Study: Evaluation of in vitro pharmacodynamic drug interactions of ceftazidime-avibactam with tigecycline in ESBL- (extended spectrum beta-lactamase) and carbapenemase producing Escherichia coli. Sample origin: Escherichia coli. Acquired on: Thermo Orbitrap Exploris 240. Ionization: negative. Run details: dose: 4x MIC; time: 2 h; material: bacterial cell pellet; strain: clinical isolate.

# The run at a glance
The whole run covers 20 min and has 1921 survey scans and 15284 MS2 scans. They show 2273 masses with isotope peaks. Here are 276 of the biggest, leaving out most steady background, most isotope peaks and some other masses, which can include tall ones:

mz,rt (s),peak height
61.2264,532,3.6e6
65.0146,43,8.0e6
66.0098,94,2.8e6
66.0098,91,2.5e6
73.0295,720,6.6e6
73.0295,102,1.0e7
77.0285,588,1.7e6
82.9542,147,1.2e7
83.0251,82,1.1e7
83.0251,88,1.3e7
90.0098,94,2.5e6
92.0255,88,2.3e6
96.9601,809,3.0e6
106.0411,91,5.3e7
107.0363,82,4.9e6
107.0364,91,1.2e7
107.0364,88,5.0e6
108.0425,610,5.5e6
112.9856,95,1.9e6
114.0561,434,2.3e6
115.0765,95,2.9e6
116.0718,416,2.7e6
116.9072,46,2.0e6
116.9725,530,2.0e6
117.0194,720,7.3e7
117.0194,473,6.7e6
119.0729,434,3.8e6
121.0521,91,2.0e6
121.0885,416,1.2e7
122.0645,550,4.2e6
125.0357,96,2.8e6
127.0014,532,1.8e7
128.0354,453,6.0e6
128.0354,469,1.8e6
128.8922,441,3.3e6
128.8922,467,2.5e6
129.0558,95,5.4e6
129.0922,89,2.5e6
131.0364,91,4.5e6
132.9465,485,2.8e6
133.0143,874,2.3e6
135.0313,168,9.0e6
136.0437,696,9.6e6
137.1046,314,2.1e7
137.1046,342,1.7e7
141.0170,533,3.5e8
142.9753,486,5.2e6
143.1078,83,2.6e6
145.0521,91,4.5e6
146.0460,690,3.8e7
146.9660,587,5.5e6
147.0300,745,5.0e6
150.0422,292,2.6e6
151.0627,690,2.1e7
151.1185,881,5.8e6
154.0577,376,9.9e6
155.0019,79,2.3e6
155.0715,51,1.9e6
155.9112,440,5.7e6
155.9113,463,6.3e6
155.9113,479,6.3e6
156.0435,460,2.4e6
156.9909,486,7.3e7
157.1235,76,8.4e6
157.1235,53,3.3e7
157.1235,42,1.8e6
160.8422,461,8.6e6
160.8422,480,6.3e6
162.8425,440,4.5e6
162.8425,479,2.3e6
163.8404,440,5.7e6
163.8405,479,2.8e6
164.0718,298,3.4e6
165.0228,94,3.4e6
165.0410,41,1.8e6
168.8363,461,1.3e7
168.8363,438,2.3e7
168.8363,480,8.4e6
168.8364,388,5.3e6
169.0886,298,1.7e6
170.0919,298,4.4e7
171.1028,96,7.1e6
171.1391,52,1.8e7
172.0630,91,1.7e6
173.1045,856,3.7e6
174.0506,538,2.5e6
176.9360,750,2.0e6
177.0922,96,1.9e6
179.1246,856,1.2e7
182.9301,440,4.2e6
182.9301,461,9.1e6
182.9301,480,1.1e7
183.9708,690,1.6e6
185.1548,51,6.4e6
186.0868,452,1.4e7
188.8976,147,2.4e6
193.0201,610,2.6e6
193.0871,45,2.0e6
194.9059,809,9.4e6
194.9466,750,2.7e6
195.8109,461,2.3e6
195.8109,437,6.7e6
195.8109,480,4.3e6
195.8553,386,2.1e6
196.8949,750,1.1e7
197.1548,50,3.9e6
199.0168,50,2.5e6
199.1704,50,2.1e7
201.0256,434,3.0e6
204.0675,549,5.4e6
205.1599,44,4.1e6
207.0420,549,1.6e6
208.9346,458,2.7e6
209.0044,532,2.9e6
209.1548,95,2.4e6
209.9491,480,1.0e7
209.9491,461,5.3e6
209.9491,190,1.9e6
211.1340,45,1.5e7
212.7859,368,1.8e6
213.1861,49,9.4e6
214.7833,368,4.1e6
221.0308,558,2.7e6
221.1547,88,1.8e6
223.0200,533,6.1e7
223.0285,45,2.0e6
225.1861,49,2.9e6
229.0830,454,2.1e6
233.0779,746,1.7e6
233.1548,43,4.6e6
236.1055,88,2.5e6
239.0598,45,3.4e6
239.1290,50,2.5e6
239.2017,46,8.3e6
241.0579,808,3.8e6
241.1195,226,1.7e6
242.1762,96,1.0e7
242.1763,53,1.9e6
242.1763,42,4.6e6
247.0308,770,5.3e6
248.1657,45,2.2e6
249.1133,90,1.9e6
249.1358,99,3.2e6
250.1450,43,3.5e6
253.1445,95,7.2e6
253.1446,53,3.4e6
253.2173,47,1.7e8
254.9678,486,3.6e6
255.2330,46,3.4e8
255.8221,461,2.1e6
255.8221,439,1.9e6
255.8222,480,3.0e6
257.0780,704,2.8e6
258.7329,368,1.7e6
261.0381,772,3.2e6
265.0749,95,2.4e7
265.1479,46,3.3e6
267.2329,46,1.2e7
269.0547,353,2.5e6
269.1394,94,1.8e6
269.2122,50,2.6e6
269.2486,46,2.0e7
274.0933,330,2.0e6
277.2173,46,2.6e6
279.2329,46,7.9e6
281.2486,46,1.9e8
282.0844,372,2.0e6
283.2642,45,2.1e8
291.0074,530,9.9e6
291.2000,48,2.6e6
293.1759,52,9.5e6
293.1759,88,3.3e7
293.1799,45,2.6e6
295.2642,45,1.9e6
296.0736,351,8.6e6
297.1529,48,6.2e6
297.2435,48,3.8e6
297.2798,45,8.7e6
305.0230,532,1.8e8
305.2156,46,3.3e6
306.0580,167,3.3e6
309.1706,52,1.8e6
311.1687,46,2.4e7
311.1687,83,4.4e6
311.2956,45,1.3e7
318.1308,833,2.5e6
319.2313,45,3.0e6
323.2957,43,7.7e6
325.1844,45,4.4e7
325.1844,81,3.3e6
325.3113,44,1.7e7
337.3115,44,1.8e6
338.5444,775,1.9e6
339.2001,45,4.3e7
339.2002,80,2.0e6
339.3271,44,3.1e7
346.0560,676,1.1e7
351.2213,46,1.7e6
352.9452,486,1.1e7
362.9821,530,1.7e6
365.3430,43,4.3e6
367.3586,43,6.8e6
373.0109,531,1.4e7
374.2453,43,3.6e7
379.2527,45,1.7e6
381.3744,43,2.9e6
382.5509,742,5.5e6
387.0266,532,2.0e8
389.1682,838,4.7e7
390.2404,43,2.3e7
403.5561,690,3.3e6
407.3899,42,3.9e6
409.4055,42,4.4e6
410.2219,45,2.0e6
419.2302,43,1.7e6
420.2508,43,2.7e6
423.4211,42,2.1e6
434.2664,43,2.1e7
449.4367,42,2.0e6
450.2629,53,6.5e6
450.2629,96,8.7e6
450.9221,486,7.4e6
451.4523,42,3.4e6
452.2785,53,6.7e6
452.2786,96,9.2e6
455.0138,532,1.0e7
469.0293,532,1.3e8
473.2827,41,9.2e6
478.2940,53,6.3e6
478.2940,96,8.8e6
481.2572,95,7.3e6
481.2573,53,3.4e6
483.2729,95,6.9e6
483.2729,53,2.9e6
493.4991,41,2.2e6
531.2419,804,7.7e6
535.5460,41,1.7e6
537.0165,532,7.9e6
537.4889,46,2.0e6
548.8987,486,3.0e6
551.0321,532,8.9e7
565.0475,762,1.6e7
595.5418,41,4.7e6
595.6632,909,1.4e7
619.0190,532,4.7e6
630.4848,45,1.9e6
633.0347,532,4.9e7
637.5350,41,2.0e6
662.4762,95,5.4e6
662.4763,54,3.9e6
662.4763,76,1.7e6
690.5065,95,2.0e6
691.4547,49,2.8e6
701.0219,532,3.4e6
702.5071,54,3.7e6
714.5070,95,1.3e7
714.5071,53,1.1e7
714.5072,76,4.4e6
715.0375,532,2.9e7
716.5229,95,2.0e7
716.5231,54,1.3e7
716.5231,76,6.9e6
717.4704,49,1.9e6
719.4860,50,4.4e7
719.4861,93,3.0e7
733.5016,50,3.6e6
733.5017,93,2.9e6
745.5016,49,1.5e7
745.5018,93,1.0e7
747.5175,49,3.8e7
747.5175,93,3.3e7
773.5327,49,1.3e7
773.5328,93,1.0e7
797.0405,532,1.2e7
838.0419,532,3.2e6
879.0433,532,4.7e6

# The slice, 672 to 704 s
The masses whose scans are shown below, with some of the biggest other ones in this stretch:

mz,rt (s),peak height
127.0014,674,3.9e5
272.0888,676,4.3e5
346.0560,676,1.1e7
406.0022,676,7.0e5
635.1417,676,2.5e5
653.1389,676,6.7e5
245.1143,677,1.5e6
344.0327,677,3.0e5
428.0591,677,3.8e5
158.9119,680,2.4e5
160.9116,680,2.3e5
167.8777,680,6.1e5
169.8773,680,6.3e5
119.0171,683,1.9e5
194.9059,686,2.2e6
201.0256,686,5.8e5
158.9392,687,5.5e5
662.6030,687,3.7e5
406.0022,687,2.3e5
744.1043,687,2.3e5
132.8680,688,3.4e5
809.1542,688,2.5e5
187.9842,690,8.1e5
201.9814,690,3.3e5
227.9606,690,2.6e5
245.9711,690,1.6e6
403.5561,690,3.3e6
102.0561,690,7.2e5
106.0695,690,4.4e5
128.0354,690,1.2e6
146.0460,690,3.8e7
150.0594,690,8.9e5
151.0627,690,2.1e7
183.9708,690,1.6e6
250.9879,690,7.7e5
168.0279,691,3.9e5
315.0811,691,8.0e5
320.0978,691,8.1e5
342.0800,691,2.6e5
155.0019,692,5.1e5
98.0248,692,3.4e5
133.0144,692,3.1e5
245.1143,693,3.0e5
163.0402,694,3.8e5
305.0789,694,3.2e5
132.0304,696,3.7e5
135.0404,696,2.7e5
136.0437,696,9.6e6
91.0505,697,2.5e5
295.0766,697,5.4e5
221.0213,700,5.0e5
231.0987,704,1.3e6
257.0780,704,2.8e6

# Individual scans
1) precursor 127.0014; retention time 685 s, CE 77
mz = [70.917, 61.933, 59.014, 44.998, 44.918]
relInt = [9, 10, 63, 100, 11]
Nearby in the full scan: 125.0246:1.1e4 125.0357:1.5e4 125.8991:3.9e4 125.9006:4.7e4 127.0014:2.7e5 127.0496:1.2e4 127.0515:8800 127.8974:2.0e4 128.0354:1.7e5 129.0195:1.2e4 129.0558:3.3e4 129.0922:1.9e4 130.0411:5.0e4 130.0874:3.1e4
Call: Likely salt cluster ion: C3H4O4Na-.

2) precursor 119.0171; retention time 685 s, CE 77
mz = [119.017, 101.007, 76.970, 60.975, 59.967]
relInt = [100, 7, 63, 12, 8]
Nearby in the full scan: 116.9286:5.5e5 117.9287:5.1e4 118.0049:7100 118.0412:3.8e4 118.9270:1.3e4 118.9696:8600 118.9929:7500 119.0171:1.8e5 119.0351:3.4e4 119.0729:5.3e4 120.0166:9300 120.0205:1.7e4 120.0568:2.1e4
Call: Best ion formula, uncertain: C4H7O2S-.
Annotated peaks:
  60.975 CHOS-
  76.970 CHO2S-
  101.007 C4H5OS-
  119.017 C4H7O2S- precursor

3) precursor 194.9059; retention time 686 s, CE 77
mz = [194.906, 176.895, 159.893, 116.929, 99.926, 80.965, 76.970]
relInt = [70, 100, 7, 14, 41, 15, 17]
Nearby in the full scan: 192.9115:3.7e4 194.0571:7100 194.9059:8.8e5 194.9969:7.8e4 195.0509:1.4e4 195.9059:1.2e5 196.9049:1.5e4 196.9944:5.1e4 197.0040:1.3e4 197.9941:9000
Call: Likely inorganic or metal-containing ion.

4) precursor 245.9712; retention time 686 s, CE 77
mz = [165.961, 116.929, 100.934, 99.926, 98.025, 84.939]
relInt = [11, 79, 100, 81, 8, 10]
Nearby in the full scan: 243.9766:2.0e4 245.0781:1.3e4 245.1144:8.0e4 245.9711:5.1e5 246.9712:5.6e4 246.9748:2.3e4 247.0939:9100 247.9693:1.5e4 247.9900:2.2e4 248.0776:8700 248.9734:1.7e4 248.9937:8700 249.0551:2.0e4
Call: Likely inorganic or metal-containing ion.

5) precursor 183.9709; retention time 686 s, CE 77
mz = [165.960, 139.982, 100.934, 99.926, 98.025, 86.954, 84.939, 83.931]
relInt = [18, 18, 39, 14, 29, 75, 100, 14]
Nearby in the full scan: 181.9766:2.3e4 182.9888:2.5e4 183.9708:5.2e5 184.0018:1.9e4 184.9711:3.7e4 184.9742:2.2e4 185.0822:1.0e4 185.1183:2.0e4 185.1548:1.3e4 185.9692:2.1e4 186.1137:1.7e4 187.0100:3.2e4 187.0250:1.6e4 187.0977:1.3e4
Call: Likely inorganic or metal-containing ion.

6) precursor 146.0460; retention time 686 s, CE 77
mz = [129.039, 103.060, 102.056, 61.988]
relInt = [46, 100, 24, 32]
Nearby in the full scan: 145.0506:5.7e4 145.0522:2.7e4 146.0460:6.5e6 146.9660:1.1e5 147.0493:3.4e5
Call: Ion formula C5H8NO4-; adduct and structure open. Some main peaks are unassigned, so the spectrum may be mixed.

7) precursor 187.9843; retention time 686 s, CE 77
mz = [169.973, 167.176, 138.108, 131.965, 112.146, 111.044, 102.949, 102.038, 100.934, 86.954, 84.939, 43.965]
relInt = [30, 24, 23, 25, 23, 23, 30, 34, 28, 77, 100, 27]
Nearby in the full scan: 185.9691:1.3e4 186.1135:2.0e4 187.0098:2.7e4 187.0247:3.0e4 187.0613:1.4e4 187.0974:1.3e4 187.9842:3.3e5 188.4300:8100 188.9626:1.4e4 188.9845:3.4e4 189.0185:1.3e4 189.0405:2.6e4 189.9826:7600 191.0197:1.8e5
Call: Likely inorganic or metal-containing ion.

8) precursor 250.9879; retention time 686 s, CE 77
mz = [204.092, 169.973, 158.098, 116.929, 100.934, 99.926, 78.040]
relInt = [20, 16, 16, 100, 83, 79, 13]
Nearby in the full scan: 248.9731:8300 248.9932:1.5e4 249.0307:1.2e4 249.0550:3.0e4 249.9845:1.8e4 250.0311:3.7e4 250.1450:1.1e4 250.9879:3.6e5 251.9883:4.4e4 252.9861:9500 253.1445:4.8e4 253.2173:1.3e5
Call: Likely inorganic or metal-containing ion.

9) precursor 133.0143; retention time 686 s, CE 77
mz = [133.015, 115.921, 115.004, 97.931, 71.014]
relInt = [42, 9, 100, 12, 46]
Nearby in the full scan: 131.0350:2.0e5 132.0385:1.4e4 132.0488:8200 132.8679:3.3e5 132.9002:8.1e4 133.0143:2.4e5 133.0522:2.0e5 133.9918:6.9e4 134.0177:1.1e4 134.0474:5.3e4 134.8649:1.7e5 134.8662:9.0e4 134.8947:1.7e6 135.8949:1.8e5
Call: Ion formula C4H5O5-; adduct and structure open. A better scan would help confirm this. The spectrum may be mixed.
Annotated peaks:
  71.014 C3H3O2-
  115.004 C4H3O4-
  133.015 C4H5O5- precursor

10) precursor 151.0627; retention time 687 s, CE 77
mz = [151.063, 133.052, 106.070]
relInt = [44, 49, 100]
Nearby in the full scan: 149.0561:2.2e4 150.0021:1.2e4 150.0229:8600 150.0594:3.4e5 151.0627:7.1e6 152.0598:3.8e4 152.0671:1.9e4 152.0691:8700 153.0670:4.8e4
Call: Best ion formula, uncertain: C6H7N4O-. A better scan would help confirm this. Some main peaks are unassigned, so the spectrum may be mixed.

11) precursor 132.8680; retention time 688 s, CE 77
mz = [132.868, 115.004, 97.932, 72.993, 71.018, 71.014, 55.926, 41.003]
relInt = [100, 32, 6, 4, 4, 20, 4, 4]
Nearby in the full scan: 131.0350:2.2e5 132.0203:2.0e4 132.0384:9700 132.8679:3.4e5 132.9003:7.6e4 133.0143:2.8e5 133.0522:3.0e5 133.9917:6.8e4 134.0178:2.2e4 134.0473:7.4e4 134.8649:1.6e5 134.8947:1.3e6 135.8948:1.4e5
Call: Not annotated. The spectrum may be mixed.

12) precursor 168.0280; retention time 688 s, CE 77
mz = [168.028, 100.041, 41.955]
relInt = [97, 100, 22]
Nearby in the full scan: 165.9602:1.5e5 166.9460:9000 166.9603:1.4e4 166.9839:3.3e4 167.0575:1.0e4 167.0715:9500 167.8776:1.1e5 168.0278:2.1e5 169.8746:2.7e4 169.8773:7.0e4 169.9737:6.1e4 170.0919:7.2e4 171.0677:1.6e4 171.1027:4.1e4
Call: Appears at about the same time as scan 6, and the two masses fit one molecule, C5H9NO4, as [M-H]- there and [M+Na-2H]- here. Going by this scan only: Likely salt cluster ion: C5H7NO4Na-. A better scan would help confirm this.

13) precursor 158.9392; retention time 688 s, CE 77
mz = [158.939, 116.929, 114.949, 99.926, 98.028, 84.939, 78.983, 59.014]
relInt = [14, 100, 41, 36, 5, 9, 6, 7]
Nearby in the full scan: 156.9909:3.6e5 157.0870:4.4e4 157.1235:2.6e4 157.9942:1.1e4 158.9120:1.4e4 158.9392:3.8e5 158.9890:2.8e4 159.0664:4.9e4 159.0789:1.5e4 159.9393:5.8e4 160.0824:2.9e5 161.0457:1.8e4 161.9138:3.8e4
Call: Likely inorganic or metal-containing ion.

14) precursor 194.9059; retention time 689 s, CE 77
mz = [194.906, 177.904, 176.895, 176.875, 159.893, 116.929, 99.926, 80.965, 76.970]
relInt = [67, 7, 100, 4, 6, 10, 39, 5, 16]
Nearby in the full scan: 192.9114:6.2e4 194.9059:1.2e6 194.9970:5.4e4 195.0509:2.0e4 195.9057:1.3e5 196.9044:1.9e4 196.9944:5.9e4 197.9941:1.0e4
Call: Likely inorganic or metal-containing ion.

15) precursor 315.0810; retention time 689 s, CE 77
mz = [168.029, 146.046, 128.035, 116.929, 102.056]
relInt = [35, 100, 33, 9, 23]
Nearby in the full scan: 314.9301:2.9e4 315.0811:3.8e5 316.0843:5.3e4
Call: Elutes with scan 6, and together they fit one molecule, C5H9NO4, as [M-H]- there and [2M+Na-2H]- here. Without that clue: Not annotated.

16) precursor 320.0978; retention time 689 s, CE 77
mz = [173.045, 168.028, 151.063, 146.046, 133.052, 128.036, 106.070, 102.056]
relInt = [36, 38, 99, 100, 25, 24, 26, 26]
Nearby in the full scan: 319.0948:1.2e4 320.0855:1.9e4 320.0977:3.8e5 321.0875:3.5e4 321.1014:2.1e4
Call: Likely magnesium adduct ion: MgC12H16N4O5-.

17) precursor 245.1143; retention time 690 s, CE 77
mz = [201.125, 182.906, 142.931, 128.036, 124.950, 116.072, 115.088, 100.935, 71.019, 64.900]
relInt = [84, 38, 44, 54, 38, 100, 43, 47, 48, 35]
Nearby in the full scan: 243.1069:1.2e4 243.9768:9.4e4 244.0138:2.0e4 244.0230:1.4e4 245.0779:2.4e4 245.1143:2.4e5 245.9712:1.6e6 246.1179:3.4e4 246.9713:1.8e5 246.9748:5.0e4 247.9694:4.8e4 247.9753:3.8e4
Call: C10H17N2O5-; most likely C10H18N2O5 as [M-H]-. No structure assigned.
Annotated peaks:
  115.088 C5H11N2O-
  116.072 C5H10NO2-
  128.036 C5H6NO3-
  201.125 C9H17N2O3-
Candidates for C10H18N2O5 [M-H]-, with the chance of each:
  gamma-glutamylvaline, CC(C)C(NC(=O)CCC(N)C(=O)O)C(=O)O, p=0.20
  Val-Glu, CC(C)C(N)C(=O)NC(CCC(=O)O)C(=O)O, p=0.07
  H-glu-val-oh, CC(C)C(NC(=O)C(N)CCC(=O)O)C(=O)O, p=0.04
  none of these, p=0.69

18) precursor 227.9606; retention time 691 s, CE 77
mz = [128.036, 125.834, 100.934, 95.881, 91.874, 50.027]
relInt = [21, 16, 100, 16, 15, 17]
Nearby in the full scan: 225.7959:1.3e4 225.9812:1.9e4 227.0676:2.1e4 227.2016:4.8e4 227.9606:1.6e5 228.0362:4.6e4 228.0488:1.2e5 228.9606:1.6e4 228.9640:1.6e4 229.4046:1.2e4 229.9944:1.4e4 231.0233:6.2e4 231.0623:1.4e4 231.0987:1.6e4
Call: Likely inorganic or metal-containing ion. The spectrum may be mixed.

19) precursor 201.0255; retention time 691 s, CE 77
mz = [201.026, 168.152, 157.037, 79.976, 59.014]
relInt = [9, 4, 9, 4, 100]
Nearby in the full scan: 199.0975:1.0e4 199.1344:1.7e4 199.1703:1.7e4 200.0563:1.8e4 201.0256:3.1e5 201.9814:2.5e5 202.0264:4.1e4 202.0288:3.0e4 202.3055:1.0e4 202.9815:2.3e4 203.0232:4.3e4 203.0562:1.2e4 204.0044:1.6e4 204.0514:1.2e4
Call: Formula candidates: C5H13O4S2-, score 0.16.

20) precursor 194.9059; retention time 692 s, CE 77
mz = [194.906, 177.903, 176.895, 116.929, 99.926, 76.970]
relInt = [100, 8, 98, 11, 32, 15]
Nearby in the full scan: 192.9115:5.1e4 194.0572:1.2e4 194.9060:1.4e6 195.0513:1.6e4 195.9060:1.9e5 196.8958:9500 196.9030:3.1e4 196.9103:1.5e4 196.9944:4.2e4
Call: Likely inorganic or metal-containing ion.

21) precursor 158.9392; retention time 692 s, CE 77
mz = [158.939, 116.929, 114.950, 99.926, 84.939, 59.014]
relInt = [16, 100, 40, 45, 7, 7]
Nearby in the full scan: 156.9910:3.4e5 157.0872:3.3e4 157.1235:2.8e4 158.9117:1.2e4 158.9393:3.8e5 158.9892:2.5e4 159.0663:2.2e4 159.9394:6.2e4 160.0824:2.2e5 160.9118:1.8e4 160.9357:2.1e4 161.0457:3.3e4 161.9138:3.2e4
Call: Likely inorganic or metal-containing ion.

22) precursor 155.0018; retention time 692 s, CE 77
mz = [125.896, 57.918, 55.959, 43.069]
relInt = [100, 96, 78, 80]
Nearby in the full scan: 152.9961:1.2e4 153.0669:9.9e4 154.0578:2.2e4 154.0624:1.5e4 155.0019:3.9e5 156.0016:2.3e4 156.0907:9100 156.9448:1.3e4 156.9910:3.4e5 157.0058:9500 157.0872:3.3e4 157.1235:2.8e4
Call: Likely inorganic or metal-containing ion.

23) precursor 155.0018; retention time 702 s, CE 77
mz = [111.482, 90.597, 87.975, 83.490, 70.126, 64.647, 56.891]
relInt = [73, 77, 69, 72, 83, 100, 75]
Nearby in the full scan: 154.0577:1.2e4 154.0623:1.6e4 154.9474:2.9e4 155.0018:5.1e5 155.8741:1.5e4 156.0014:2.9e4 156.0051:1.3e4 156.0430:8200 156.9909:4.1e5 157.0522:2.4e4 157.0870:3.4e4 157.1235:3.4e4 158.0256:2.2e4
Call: Best ion formula, uncertain: C3H7O5S-. A better scan would help confirm this. Some main peaks are unassigned, so the spectrum may be mixed.

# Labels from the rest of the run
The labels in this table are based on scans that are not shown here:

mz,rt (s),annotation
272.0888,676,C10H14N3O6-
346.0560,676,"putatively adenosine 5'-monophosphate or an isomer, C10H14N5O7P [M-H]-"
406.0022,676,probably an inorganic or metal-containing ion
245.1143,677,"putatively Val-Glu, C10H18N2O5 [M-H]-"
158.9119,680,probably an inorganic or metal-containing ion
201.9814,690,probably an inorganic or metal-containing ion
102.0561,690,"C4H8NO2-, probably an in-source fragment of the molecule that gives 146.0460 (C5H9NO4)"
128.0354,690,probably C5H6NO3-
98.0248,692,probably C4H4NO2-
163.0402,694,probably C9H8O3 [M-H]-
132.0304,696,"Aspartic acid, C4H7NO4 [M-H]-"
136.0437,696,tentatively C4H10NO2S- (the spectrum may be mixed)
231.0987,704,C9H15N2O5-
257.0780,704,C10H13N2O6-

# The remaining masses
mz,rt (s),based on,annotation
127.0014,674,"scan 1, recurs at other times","probably a salt cluster ion (perhaps background, or a peak's tail)"
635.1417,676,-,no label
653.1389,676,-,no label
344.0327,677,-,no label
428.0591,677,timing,probably [M-H+CH3COONa]- of the molecule that gives 346.0560 (putatively adenosine 5'-monophosphate or an isomer)
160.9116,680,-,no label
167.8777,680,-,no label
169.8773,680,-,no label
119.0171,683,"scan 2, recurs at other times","tentatively C4H7O2S- (perhaps background, or a peak's tail)"
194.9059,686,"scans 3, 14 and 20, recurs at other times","probably an inorganic or metal-containing ion (perhaps background, or a peak's tail)"
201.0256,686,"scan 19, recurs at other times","no label (perhaps background, or a peak's tail)"
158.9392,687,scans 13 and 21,probably an inorganic or metal-containing ion
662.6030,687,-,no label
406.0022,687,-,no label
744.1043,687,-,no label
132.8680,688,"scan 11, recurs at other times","no label (perhaps background, or a peak's tail)"
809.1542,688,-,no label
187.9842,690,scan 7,probably an inorganic or metal-containing ion
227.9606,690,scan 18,probably an inorganic or metal-containing ion
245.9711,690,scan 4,probably an inorganic or metal-containing ion
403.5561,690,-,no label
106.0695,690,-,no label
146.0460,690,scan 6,"probably C5H8NO4- (the spectrum may be mixed), which with 168.0279, 315.0811 and 102.0561 fits [M-H]- of C5H9NO4"
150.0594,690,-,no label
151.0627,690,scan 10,tentatively C6H7N4O- (the spectrum may be mixed)
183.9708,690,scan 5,probably an inorganic or metal-containing ion
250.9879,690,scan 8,probably an inorganic or metal-containing ion
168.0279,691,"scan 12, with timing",probably [M+Na-2H]- of the molecule that gives 146.0460 (C5H9NO4)
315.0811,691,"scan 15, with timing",probably [2M+Na-2H]- of the molecule that gives 146.0460 (C5H9NO4)
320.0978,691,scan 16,probably a magnesium adduct ion
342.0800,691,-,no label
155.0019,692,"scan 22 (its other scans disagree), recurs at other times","probably an inorganic or metal-containing ion (perhaps background, or a peak's tail)"
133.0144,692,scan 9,probably C4H5O5- (the spectrum may be mixed)
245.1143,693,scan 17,probably C10H18N2O5 [M-H]-
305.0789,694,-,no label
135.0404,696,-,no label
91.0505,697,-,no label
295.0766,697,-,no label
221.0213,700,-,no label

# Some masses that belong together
- At 676 s, 2 masses probably come from one molecule, putatively adenosine 5'-monophosphate or an isomer (C10H14N5O7P): 346.0560 [M-H]- and 428.0591 [M-H+CH3COONa]-.
- At 690 s, 4 masses probably come from one molecule, C5H9NO4: 146.0460 [M-H]-, 168.0279 [M+Na-2H]-, 315.0811 [2M+Na-2H]- and 102.0561 fragment.